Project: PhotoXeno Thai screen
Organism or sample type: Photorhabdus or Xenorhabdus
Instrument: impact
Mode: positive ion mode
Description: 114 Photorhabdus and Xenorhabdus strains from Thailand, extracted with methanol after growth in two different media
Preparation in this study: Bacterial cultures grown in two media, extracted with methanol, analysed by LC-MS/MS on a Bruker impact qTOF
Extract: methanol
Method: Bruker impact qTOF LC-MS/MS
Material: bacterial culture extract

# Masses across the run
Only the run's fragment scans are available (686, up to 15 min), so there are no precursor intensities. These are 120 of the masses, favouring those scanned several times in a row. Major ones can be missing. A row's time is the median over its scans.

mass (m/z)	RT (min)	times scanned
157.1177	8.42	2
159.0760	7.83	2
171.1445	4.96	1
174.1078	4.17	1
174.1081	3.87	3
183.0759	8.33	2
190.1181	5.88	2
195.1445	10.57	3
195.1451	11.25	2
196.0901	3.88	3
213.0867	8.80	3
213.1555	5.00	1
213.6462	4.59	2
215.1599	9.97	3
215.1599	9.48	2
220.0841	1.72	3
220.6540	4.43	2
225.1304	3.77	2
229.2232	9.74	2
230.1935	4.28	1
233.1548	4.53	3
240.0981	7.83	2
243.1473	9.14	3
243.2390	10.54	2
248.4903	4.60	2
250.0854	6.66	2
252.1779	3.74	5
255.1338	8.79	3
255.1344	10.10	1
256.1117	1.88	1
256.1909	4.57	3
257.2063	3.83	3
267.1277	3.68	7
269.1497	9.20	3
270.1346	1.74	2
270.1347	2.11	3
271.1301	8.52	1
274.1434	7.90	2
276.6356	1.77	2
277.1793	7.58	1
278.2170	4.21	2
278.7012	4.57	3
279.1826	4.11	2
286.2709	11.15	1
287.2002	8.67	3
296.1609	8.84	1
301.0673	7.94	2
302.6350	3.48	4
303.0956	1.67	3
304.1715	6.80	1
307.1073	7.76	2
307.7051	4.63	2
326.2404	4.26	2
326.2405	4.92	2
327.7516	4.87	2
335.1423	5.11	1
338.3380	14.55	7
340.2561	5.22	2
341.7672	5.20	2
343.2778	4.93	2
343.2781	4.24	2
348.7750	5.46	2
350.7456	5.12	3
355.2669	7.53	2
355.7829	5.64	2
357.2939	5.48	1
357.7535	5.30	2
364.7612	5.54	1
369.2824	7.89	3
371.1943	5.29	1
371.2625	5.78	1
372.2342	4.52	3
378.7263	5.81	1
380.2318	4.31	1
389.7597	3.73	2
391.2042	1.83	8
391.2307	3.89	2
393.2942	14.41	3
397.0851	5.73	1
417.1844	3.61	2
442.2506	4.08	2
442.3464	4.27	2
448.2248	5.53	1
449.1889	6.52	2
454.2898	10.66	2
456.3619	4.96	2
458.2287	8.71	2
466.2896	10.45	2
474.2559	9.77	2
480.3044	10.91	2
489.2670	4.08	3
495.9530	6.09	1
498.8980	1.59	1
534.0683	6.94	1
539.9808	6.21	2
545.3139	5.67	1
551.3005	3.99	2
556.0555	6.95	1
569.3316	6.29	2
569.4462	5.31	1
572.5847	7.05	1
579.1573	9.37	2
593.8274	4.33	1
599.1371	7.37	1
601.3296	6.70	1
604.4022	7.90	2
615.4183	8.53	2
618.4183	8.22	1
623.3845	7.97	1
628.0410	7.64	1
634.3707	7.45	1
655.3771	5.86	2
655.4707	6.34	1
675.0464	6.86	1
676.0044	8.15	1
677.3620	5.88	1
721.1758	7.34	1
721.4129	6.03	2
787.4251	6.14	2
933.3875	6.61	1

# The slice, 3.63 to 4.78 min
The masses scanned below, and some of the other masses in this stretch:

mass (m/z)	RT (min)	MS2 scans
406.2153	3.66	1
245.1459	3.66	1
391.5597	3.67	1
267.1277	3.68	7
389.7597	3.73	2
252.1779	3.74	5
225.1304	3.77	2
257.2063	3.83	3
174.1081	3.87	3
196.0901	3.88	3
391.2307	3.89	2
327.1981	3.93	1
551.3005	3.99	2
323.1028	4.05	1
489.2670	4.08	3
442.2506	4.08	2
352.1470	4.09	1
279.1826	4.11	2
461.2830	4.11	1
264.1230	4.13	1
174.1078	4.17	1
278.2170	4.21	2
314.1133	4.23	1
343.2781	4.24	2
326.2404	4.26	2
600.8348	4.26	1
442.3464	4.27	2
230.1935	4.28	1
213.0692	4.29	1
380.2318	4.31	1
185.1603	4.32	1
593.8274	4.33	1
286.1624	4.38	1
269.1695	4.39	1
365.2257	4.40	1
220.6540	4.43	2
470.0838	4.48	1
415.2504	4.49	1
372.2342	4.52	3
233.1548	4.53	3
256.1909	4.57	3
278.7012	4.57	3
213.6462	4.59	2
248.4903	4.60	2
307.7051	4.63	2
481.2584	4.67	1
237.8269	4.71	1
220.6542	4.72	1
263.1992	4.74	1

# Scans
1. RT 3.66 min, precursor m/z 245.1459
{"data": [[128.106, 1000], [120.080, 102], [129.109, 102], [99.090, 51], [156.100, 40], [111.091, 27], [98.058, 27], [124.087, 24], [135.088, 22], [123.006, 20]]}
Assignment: By mass alone: 99.090 C5H11N2+. Ranked ion formulas (unconfirmed): C11H21N2O4+, score 0.14.

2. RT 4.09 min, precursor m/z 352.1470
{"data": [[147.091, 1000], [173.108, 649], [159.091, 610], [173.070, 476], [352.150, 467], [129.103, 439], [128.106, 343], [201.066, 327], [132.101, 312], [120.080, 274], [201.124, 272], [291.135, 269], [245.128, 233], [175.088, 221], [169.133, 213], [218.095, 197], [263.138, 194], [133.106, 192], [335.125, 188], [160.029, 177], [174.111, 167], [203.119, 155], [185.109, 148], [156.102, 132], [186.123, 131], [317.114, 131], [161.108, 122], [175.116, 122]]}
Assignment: [M+H]+ of C16H21N3O6; best candidate, uncertain: Cc1cc2nc(C(N)=O)c(=O)n(CC(O)C(O)C(O)CO)c2cc1C. (p = 0.57).
Assigned peaks: 352.150 C16H22N3O6+ precursor; 335.125 C16H19N2O6+ loss of NH3; 317.114 C16H17N2O5+ loss of H2O + NH3; 291.135 C15H19N2O4+ loss of CH3NO2; 263.138 C14H19N2O3+ loss of C2H3NO3; 245.128 C14H17N2O2+; 203.119 C12H15N2O+; 201.124 C9H17N2O3+; 201.066 C11H9N2O2+; 186.123 C8H16N3O2+; 173.108 C11H13N2+; 173.070 C10H9N2O+; 169.133 C9H17N2O+; 161.108 C10H13N2+; 159.091 C10H11N2+; 156.102 C8H14NO2+; 147.091 C9H11N2+; 132.101 C6H14NO2+; 129.103 C6H13N2O+; 128.106 C7H14NO+; 120.080 C8H10N+
Ranked candidates for C16H21N3O6 [M+H]+: Cc1cc2nc(C(N)=O)c(=O)n(CC(O)C(O)C(O)CO)c2cc1C: 0.57; Cc1ccc2nc(C(N)=O)c(=O)n(CC(O)C(O)C(O)CO)c2c1C: 0.08; other: 0.35

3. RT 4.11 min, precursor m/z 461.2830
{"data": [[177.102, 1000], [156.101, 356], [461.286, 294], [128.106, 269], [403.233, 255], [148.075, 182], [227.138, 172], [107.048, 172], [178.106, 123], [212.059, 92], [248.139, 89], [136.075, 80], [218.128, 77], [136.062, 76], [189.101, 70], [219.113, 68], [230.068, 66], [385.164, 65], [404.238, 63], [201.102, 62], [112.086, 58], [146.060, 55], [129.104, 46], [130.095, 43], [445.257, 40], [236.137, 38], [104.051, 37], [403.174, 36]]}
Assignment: Ranked ion formulas (unconfirmed): C22H41N2O8+, score 0.34.

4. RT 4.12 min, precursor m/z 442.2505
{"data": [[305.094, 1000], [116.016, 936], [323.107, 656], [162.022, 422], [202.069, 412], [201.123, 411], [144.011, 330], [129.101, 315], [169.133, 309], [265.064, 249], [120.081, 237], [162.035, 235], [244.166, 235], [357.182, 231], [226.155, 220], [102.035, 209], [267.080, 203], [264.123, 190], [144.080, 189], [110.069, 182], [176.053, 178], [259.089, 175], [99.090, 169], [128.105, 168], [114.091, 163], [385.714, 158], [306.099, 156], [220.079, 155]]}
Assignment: By mass alone: 99.090 C5H11N2+. Ranked ion formulas (unconfirmed): C25H36N3O2S+, score 0.10.

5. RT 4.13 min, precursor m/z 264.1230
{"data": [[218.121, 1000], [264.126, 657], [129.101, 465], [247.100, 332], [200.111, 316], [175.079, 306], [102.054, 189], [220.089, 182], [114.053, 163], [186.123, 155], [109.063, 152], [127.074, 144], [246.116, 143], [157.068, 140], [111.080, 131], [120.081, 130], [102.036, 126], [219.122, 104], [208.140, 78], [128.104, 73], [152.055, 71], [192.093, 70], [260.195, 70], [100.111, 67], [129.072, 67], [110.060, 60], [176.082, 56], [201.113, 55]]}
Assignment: By mass alone: 102.054 C4H8NO2+, 100.111 C6H14N+.

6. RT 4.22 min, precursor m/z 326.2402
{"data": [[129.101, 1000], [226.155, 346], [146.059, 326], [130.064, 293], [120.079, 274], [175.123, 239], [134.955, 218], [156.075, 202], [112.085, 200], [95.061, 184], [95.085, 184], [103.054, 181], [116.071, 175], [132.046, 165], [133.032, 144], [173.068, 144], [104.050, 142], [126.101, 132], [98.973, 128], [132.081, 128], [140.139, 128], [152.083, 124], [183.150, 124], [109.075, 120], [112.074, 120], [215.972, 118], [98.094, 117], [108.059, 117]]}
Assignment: By mass alone: 116.071 C5H10NO2+, 95.061 C5H7N2+. Ranked ion formulas (unconfirmed): C17H32N3O3+, score 0.09.

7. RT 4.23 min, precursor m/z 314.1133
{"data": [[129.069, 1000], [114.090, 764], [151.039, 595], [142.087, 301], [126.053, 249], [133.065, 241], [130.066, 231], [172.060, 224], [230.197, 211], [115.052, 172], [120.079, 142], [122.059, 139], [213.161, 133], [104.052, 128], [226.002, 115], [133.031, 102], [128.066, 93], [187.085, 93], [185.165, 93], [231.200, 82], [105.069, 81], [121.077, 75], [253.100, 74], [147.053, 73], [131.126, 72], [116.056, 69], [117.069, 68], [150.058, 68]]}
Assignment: Ranked ion formulas (unconfirmed): C14H21NO5P+, score 0.42.

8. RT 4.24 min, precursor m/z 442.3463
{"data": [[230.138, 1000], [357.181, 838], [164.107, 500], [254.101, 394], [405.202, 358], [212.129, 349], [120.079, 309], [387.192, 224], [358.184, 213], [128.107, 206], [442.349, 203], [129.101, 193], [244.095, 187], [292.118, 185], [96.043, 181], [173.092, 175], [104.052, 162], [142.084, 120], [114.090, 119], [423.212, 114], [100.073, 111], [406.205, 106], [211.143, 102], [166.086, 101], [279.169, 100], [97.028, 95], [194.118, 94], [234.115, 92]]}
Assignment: No confident match or formula.

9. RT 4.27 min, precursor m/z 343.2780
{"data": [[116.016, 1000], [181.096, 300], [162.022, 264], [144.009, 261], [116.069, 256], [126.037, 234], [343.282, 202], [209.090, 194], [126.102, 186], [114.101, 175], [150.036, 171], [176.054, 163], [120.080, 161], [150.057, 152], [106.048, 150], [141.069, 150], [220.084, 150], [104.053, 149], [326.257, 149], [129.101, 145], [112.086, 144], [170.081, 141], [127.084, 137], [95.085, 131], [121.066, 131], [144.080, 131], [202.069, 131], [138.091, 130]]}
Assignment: By mass alone: 116.069 C5H10NO2+, 106.048 C3H8NO3+.

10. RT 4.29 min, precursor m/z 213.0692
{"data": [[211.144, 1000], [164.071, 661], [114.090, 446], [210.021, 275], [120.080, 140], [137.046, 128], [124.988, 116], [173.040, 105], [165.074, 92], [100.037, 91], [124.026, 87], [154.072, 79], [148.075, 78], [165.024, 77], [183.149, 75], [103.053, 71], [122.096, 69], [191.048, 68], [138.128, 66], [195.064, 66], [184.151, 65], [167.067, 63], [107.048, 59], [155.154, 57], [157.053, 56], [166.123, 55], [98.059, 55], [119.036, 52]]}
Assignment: No annotation.

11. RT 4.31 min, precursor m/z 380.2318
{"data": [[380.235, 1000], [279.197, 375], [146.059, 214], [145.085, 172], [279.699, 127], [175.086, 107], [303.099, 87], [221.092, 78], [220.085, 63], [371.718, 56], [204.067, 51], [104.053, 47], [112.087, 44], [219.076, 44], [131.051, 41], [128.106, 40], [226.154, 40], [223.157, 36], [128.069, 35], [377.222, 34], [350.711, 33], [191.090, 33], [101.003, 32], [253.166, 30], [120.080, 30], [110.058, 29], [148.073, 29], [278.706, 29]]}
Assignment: Ranked ion formulas (unconfirmed): C23H30N3O2+, score 0.25.

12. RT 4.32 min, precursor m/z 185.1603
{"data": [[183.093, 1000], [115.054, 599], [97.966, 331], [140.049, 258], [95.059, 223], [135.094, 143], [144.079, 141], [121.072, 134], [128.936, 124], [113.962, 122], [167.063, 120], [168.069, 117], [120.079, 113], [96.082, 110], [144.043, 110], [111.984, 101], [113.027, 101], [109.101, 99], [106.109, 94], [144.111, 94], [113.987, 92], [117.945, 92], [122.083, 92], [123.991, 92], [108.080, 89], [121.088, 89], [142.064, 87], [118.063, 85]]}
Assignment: Not annotated.

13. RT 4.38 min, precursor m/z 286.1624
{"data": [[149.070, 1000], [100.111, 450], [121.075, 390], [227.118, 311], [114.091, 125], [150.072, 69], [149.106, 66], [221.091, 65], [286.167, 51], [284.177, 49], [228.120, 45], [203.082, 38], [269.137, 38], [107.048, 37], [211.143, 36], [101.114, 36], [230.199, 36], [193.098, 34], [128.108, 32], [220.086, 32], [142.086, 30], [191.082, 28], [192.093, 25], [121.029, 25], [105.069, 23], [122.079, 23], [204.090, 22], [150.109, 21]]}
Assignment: Ion formula probably C15H20N5O+. A better scan would help confirm this. (p = 0.82).
Assigned peaks: 286.167 C15H20N5O+ precursor; 227.118 C14H15N2O+ loss of CH5N3; 149.106 C9H13N2+; 149.070 C8H9N2O+; 121.075 C7H9N2+; 114.091 C6H12NO+; 100.111 C6H14N+

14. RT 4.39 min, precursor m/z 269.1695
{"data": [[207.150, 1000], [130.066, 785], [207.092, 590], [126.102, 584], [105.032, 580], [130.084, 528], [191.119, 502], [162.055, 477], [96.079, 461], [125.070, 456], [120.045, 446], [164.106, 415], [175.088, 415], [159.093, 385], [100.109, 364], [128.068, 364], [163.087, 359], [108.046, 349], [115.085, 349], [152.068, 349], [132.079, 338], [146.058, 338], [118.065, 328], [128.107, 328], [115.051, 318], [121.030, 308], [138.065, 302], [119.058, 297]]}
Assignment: By mass alone: 115.085 C5H11N2O+.

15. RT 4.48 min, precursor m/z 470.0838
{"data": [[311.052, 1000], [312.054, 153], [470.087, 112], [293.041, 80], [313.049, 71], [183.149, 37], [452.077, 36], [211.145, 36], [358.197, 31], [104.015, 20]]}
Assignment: Likely formula C19H23N3O5S3 ([M+H]+, ion C19H24N3O5S3+). (p = 0.89). Class: Carboxylic acids and derivatives.
Ranked candidates for C19H23N3O5S3 [M+H]+: CC1(C(=O)O)CSC(CC(O)C2CSC(C3CS(=O)C(c4ccccc4O)=N3)N2)=N1 (in silico): 0.15; CC1(C(=O)O)CSC(CC(O)C2CSC(C3CSC(c4c(O)cccc4O)=N3)N2)=N1 (in silico): 0.03; other: 0.82

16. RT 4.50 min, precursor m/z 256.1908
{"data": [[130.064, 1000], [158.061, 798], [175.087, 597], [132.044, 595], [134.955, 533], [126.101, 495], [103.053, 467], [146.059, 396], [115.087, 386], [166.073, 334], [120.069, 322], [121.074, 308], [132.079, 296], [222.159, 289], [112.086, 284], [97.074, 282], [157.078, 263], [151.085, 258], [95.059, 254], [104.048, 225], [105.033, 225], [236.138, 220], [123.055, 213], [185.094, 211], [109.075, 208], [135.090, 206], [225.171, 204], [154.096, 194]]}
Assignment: Unassigned.

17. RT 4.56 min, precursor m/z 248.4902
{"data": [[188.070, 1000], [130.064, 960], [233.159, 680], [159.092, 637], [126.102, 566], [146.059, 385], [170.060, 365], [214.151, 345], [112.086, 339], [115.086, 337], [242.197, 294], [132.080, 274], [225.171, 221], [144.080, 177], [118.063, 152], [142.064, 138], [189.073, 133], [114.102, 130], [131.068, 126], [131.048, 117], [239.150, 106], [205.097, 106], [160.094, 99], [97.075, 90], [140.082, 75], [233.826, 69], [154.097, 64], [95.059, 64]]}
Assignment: No confident match or formula.

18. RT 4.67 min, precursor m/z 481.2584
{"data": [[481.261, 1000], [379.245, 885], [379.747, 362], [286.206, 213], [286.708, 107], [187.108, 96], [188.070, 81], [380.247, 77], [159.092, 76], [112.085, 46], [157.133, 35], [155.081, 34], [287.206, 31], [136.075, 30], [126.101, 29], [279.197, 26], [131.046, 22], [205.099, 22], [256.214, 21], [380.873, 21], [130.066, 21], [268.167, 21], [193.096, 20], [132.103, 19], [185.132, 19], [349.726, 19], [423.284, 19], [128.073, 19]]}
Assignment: Ion formula probably C20H42NaO11+. Another ion of the same compound would help confirm this. Some main peaks are unassigned, so the spectrum may be mixed.

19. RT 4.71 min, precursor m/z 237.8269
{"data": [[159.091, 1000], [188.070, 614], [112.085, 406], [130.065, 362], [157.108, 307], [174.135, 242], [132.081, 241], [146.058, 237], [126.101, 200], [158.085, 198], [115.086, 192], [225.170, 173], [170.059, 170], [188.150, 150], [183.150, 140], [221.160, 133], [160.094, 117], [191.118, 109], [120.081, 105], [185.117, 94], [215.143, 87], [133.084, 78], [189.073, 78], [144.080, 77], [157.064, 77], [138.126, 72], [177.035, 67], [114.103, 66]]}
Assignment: No annotation.

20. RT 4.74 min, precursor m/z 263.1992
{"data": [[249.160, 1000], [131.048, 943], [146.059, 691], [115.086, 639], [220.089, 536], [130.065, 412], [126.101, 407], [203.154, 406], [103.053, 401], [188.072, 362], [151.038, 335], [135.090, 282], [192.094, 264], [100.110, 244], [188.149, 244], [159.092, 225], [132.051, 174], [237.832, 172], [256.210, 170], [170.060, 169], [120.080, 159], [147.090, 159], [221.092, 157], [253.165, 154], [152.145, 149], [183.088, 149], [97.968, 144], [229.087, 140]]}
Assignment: By mass alone: 115.086 C5H11N2O+, 100.110 C6H14N+.

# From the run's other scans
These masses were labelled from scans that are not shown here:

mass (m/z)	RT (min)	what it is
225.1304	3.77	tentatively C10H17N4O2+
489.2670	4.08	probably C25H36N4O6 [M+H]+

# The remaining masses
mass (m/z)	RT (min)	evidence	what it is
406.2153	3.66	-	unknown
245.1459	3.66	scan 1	unknown
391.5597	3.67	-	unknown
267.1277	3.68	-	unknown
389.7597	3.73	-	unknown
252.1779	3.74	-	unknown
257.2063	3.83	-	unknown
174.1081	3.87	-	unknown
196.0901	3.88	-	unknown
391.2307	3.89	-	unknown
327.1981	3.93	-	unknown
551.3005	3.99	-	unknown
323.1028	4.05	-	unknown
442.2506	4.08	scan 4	unknown
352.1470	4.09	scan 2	tentatively Cc1cc2nc(C(N)=O)c(=O)n(CC(O)C(O)C(O)CO)c2cc1C, C16H21N3O6 [M+H]+
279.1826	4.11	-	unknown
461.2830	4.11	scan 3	unknown
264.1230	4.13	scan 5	unknown
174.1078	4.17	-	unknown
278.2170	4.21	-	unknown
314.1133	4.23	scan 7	unknown
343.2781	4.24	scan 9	unknown
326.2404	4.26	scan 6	unknown
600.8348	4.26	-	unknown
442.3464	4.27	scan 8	unknown
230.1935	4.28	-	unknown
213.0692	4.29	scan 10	unknown
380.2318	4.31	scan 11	unknown
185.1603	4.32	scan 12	unknown
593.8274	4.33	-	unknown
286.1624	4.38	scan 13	tentatively C15H20N5O+
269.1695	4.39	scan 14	unknown
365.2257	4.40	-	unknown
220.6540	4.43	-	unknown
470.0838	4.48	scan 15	probably C19H23N3O5S3 [M+H]+
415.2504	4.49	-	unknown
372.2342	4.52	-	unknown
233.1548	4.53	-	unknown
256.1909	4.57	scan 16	unknown
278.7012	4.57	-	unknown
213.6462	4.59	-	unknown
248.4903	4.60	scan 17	unknown
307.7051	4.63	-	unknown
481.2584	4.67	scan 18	tentatively C20H42NaO11+ (the spectrum may be mixed)
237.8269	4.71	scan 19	unknown
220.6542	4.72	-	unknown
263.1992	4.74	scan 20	unknown